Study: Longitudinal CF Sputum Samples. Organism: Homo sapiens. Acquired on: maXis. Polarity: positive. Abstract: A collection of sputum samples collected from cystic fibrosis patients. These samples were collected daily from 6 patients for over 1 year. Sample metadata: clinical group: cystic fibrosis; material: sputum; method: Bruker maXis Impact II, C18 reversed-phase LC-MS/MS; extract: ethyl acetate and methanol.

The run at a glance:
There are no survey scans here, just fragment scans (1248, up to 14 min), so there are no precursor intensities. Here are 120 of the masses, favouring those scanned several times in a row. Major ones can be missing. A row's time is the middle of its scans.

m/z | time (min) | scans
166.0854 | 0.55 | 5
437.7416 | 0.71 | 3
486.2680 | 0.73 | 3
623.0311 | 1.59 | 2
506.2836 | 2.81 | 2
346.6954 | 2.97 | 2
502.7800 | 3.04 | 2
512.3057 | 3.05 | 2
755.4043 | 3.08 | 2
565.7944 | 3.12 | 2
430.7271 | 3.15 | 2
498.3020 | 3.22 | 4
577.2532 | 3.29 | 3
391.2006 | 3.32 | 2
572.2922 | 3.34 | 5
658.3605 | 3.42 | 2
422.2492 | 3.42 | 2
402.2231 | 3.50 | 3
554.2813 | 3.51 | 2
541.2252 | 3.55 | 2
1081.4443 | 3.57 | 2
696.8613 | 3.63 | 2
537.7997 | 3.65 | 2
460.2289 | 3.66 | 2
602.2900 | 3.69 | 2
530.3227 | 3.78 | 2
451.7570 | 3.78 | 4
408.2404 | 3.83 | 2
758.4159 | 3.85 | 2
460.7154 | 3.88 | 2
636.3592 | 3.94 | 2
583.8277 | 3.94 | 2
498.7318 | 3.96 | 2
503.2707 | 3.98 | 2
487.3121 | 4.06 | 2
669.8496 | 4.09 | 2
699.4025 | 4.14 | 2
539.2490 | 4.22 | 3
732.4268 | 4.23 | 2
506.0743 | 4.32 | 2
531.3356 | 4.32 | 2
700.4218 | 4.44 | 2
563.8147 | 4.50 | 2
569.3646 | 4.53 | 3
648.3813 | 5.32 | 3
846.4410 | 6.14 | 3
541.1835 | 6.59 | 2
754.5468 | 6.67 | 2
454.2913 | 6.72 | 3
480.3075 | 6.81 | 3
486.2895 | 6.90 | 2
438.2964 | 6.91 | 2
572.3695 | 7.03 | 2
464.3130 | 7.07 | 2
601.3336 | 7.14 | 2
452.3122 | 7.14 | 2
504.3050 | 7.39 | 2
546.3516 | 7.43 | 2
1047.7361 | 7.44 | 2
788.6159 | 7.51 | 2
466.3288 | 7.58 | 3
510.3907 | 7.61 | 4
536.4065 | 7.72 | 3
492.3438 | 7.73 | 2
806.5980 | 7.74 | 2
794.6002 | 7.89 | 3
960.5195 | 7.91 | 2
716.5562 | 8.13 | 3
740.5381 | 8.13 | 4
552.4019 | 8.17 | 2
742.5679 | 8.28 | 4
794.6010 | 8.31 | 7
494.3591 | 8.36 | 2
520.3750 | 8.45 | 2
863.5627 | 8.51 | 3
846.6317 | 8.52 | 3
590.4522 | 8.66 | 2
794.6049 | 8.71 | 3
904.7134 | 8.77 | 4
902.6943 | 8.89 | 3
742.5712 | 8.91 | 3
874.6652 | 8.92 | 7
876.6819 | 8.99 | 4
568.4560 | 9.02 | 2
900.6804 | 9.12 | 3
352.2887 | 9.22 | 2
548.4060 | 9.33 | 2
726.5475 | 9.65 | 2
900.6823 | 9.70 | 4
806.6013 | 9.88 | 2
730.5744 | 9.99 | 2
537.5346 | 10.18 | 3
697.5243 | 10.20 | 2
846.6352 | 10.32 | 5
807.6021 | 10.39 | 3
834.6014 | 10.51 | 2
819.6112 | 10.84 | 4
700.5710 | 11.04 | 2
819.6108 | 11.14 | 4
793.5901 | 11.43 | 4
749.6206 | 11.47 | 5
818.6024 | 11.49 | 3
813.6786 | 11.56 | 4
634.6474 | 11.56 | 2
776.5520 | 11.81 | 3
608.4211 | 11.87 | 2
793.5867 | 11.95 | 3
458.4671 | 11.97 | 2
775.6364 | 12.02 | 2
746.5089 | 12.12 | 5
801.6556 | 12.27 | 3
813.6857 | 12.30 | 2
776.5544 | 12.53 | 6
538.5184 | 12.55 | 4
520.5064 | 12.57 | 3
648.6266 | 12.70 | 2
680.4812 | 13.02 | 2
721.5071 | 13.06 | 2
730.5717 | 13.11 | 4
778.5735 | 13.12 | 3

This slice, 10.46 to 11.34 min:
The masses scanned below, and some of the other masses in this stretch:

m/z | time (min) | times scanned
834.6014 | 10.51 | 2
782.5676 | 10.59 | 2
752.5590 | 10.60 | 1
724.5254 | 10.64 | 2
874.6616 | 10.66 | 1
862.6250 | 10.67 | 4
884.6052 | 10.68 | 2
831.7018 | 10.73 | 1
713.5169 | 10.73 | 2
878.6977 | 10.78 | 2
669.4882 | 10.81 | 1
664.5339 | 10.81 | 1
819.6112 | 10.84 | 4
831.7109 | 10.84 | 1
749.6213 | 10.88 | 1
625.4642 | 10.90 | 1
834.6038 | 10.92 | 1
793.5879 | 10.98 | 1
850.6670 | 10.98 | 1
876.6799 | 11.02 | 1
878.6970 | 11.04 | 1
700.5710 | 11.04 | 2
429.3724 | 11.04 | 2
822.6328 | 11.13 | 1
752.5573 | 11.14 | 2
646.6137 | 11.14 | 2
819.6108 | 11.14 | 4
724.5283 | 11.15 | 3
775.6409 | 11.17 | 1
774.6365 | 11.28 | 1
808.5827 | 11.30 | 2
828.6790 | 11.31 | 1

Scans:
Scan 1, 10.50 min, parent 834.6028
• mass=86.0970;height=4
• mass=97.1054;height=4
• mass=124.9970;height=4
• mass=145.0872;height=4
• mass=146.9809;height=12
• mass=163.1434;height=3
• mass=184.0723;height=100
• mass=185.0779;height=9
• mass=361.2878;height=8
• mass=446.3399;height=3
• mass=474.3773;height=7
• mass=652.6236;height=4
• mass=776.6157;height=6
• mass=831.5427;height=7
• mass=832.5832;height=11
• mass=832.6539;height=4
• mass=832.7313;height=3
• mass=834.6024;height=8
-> Probably PC 40:6, C48H84NO8P, as [M+H]+. (p = 0.90).
Assigned peaks:
361.2878 C27H37+
834.6024 C48H85NO8P+ precursor

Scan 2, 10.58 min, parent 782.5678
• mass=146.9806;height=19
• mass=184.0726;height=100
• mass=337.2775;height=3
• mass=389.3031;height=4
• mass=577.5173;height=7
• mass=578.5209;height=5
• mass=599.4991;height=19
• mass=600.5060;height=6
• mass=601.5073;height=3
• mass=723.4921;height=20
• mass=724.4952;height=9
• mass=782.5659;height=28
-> The ion is C42H82NNaO8P+. (p = 0.97). Class: Glycerophospholipids.
Assigned peaks:
146.9806 C2H5NaO4P+
577.5173 C37H69O4+
723.4921 C39H73NaO8P+ (C3H9N lost)
782.5659 C42H82NNaO8P+ precursor

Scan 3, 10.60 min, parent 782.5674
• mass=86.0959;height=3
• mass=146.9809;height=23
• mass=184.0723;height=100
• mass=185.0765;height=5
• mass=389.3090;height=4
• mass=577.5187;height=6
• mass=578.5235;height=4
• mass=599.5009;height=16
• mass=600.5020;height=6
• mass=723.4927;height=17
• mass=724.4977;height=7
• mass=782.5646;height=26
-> The ion is C42H82NNaO8P+. (p = 0.97). Class: Glycerophospholipids.
Assigned peaks:
146.9809 C2H5NaO4P+
723.4927 C39H73NaO8P+ (C3H9N lost)

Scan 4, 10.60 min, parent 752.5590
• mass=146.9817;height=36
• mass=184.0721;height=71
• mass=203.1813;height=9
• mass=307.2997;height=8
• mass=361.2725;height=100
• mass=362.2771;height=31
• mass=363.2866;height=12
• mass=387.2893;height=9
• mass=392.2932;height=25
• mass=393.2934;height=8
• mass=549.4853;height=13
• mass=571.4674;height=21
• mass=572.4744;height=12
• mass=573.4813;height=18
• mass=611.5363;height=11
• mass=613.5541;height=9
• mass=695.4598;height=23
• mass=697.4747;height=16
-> The ion is C43H79NO7P+. (p = 0.99).
Assigned peaks:
307.2997 C21H39O+
361.2725 C23H37O3+
363.2866 C23H39O3+
392.2932 C27H38NO+
549.4853 C35H65O4+
571.4674 C37H63O4+
572.4744 C33H67NO4P+
573.4813 C37H65O4+
611.5363 C41H71O3+
613.5541 C41H73O3+

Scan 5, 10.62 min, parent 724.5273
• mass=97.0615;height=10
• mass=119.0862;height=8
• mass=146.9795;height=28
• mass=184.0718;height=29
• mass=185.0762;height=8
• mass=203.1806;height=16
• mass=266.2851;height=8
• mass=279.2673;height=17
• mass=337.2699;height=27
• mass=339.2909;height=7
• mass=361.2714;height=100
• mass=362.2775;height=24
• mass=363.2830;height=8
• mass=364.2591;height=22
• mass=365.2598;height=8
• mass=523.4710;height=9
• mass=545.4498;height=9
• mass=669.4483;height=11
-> The ion is C41H75NO7P+. (p = 0.92).
Assigned peaks:
279.2673 C19H35O+
337.2699 C21H37O3+
361.2714 C23H37O3+
523.4710 C33H63O4+
545.4498 C35H61O4+

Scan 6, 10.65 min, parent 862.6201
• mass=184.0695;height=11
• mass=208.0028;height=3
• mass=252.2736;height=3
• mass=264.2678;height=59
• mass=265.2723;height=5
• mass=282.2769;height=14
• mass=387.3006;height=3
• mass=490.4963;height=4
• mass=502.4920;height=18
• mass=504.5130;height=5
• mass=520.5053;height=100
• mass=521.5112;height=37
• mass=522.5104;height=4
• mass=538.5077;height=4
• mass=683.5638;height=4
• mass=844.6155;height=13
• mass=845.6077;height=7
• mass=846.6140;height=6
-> [M+H]+ of C46H87NO13. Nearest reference: Hex2Cer 18:1;O2/16:0; the fit is partial.
Assigned peaks:
264.2678 C18H34N+
282.2769 C18H36NO+
490.4963 C33H64NO+
504.5130 C34H66NO+
520.5053 C34H66NO2+

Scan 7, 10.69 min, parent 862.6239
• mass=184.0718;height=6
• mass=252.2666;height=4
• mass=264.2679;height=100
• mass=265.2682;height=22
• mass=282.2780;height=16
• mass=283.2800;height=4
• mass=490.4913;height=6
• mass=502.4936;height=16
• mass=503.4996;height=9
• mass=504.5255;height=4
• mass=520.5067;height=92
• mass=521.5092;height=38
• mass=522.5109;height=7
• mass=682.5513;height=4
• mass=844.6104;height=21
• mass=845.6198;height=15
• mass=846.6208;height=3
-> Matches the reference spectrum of Hex2Cer 18:1;O2/16:0: C46H87NO13, ion [M+H]+. Double-bond positions are not determined.
Assigned peaks:
252.2666 C17H34N+
264.2679 C18H34N+
282.2780 C18H36NO+
502.4936 C34H64NO+
520.5067 C34H66NO2+
845.6198 C46H87NO12+•

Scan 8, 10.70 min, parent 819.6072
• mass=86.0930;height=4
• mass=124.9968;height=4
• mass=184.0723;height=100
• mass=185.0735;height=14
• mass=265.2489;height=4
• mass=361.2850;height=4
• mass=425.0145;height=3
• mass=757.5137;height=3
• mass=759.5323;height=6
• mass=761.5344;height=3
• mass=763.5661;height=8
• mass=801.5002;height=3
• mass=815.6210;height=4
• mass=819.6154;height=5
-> A weak lead: PC O-40:7, C48H84NO7P, [M+H]+. The selected precursor is its M+1 isotope peak. (p = 0.60)

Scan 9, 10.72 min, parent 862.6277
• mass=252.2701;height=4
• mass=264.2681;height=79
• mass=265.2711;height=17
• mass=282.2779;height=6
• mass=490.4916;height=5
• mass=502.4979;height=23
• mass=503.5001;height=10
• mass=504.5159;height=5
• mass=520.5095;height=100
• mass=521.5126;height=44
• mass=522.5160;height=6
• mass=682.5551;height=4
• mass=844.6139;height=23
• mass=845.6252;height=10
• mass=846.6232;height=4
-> C46H87NO13, seen as [M+H]+: Hex2Cer 18:1;O2/16:0.
Assigned peaks:
264.2681 C18H34N+
282.2779 C18H36NO+
502.4979 C34H64NO+
844.6139 C46H86NO12+ (H2O lost)

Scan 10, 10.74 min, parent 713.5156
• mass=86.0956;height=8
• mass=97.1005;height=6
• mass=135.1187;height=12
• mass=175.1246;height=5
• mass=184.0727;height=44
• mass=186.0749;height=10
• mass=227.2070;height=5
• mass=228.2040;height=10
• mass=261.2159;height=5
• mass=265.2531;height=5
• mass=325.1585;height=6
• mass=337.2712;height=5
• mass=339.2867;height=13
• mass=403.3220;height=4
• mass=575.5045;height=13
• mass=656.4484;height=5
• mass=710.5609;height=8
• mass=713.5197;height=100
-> Small ions: 97.1005 C7H13+, 86.0956 C5H12N+. Formula: undetermined. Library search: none.

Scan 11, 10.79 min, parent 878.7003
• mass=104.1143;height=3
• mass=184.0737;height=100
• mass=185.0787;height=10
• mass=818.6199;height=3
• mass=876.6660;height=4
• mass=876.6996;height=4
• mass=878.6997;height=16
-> Lipid: PC O-44:5 (C52H96NO7P, [M+H]+).

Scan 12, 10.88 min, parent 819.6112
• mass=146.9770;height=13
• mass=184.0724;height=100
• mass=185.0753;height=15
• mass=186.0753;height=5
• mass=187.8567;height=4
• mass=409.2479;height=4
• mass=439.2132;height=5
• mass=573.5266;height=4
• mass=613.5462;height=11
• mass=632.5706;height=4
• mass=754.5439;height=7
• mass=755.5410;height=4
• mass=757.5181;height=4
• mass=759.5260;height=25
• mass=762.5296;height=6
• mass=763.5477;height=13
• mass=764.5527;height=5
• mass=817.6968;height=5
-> A weak lead: PC O-40:7, C48H84NO7P, [M+H]+. The selected precursor is its M+1 isotope peak. (p = 0.59)

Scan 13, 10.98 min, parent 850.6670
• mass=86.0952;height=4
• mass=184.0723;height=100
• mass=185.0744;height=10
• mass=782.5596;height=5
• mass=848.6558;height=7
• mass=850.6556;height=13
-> Level 3: PC O-42:5 | C50H92NO7P | [M+H]+.

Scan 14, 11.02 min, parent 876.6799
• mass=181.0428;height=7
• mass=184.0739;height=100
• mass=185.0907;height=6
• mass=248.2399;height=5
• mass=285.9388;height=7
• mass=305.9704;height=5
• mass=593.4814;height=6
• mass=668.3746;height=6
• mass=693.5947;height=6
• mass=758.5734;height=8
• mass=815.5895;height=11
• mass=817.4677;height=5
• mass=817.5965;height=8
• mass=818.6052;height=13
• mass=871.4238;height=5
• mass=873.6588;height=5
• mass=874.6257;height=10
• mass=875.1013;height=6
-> Level 3: PC O-44:6 | C52H94NO7P | [M+H]+.
Assigned peaks:
818.6052 C48H85NO7P+ (C4H10 lost)

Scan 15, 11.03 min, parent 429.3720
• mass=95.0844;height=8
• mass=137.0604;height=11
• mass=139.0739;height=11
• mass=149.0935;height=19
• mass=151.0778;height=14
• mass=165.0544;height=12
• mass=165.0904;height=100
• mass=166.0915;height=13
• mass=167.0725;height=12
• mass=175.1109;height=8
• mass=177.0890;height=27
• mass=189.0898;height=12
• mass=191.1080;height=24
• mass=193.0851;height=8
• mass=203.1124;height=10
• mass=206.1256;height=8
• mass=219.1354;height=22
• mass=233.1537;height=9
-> The ion is C29H49O2+. (p = 0.97).
Assigned peaks:
95.0844 C7H11+
139.0739 C8H11O2+
165.0904 C10H13O2+
175.1109 C12H15O+
177.0890 C11H13O2+
189.0898 C12H13O2+
219.1354 C14H19O2+
233.1537 C15H21O2+

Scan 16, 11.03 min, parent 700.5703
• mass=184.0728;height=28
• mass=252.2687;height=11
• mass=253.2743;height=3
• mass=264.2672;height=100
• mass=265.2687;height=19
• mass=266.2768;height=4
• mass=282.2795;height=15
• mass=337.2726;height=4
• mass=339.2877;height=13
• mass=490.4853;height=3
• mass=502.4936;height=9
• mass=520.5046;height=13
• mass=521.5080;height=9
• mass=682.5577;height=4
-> HexCer 18:1;O2/16:0, C40H77NO8, [M+H]+; hexosylceramide by its class-specific fragments. Double-bond positions are not determined.
Assigned peaks:
252.2687 C17H34N+
264.2672 C18H34N+
337.2726 C21H37O3+
339.2877 C21H39O3+
502.4936 C34H64NO+
520.5046 C34H66NO2+
521.5080 C38H65+

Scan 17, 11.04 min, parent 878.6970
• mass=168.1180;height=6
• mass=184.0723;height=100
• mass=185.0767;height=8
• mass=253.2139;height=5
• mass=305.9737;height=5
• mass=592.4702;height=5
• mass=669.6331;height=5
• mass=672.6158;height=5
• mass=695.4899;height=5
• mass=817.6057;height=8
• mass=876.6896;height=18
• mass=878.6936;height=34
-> Level 3: PC O-44:5 | C52H96NO7P | [M+H]+.
Assigned peaks:
253.2139 C16H29O2+
592.4702 C32H67NO6P+

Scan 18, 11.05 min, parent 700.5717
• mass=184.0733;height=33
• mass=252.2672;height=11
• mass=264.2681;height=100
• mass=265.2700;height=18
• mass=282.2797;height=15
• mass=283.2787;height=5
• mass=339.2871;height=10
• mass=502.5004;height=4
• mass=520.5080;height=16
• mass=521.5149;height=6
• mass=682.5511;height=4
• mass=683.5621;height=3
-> [M+H]+ of HexCer 18:1;O2/16:0, C40H77NO8 (rule-based lipid annotation).
Assigned peaks:
252.2672 C17H34N+
264.2681 C18H34N+
339.2871 C21H39O3+
520.5080 C34H66NO2+

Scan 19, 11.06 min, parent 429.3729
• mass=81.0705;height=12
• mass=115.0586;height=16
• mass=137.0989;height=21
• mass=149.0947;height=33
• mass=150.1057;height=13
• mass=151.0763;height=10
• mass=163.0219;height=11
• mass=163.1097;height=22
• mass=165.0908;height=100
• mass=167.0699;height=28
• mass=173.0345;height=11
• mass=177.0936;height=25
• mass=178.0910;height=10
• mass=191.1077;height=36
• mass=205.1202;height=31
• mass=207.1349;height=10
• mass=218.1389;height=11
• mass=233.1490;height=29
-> The ion is C29H49O2+.

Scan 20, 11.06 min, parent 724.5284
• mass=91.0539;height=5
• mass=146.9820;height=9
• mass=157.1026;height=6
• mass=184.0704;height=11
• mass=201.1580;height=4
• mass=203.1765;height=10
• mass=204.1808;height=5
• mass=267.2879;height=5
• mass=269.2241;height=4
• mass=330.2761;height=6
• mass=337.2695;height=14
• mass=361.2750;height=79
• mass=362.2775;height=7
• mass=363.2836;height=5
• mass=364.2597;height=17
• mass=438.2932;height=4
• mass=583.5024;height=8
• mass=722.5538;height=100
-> The ion is C41H75NO7P+. (p = 0.99). Class: Glycerophospholipids.
Assigned peaks:
91.0539 C7H7+
146.9820 C4H4O4P+
330.2761 C22H36NO+
337.2695 C21H37O3+
361.2750 C26H35N+•
438.2932 C21H45NO6P+
583.5024 C39H67O3+

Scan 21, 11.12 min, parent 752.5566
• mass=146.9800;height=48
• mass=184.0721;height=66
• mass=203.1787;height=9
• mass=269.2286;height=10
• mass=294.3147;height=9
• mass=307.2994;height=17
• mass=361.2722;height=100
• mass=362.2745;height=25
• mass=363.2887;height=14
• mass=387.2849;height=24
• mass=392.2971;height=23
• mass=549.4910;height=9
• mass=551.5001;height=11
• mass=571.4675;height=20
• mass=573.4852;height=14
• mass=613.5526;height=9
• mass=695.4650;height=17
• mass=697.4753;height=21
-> The ion is C43H79NO7P+. (p = 0.91). Class: Glycerophospholipids.
Assigned peaks:
203.1787 C15H23+
294.3147 C20H40N+
307.2994 C21H39O+
361.2722 C23H37O3+
363.2887 C23H39O3+
387.2849 C25H39O3+
551.5001 C35H67O4+
571.4675 C37H63O4+
573.4852 C37H65O4+
613.5526 C41H73O3+

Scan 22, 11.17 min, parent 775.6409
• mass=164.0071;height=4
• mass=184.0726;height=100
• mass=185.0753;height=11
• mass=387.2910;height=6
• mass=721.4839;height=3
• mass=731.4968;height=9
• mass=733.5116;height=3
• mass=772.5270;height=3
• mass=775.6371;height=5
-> A weak lead: PC O-36:1, C44H88NO7P, [M+H]+. The selected precursor is its M+1 isotope peak. (p = 0.57)

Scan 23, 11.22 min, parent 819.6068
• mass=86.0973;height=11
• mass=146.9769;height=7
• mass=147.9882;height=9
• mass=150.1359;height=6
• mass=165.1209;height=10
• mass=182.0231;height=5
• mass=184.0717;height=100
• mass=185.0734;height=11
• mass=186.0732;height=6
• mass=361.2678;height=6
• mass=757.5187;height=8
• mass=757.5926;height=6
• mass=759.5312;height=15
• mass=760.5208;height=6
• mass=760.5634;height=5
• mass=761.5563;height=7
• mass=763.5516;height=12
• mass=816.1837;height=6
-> A weak lead: PC O-40:7, C48H84NO7P, [M+H]+. The selected precursor is its M+1 isotope peak. (p = 0.64)

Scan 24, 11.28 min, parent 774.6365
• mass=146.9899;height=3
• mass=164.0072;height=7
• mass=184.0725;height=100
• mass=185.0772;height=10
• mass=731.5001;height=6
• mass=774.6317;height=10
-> ether phosphatidylcholine; PC O-36:1; C44H88NO7P; [M+H]+. Sum composition; the individual chains are not resolved.

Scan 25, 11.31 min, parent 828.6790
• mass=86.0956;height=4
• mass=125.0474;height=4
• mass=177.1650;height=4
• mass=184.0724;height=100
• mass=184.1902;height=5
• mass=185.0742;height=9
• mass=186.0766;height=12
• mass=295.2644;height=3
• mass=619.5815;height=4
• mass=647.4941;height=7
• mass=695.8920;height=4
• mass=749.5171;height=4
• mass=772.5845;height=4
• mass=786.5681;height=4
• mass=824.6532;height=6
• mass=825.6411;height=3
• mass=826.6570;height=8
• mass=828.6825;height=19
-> ether phosphatidylcholine; PC O-40:2; C48H94NO7P; [M+H]+. Only the total of carbons and double bonds is known.
Assigned peaks:
86.0956 C5H12N+
647.4941 C36H72O7P+
828.6825 C48H95NO7P+ precursor

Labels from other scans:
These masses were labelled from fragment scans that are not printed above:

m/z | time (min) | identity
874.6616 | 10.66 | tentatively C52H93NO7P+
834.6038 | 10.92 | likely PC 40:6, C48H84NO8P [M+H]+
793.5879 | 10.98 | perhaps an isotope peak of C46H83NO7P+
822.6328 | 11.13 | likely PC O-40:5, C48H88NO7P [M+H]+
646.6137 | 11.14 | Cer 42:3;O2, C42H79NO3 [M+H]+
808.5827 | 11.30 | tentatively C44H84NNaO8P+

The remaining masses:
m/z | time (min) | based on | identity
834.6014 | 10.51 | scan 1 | likely PC 40:6, C48H84NO8P [M+H]+
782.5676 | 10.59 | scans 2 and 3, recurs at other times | C42H82NNaO8P+ (perhaps background, or a peak's tail)
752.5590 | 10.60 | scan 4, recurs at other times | C43H79NO7P+ (perhaps background, or a peak's tail)
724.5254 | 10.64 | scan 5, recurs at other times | C41H75NO7P+ (perhaps background, or a peak's tail)
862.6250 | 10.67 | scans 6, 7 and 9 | putatively Hex2Cer 18:1;O2/16:0, C46H87NO13 [M+H]+
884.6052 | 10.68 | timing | probably [M+Na]+ of the molecule that gives 862.6250 (putatively Hex2Cer 18:1;O2/16:0)
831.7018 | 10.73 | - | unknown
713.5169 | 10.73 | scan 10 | unknown
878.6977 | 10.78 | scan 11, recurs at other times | PC O-44:5, C52H96NO7P [M+H]+ (perhaps background, or a peak's tail)
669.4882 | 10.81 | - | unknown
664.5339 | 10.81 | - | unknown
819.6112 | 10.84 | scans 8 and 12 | perhaps an isotope peak of C48H85NO7P+
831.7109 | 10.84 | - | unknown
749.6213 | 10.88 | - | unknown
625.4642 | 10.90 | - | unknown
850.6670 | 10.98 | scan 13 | PC O-42:5, C50H92NO7P [M+H]+
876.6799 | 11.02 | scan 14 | PC O-44:6, C52H94NO7P [M+H]+
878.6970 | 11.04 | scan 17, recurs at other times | PC O-44:5, C52H96NO7P [M+H]+ (perhaps background, or a peak's tail)
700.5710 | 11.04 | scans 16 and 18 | HexCer 18:1;O2/16:0, C40H77NO8 [M+H]+
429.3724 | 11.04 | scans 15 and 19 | C29H49O2+
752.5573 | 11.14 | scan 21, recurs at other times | C43H79NO7P+ (perhaps background, or a peak's tail)
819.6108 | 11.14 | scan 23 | perhaps an isotope peak of C48H85NO7P+
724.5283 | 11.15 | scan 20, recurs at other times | C41H75NO7P+ (perhaps background, or a peak's tail)
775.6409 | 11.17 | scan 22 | perhaps an isotope peak of C44H89NO7P+
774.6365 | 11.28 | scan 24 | PC O-36:1, C44H88NO7P [M+H]+
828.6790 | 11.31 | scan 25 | PC O-40:2, C48H94NO7P [M+H]+

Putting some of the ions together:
- At 10.67 min, 2 masses probably come from one molecule, putatively Hex2Cer 18:1;O2/16:0 (C46H87NO13): 862.6250 [M+H]+ and 884.6052 [M+Na]+.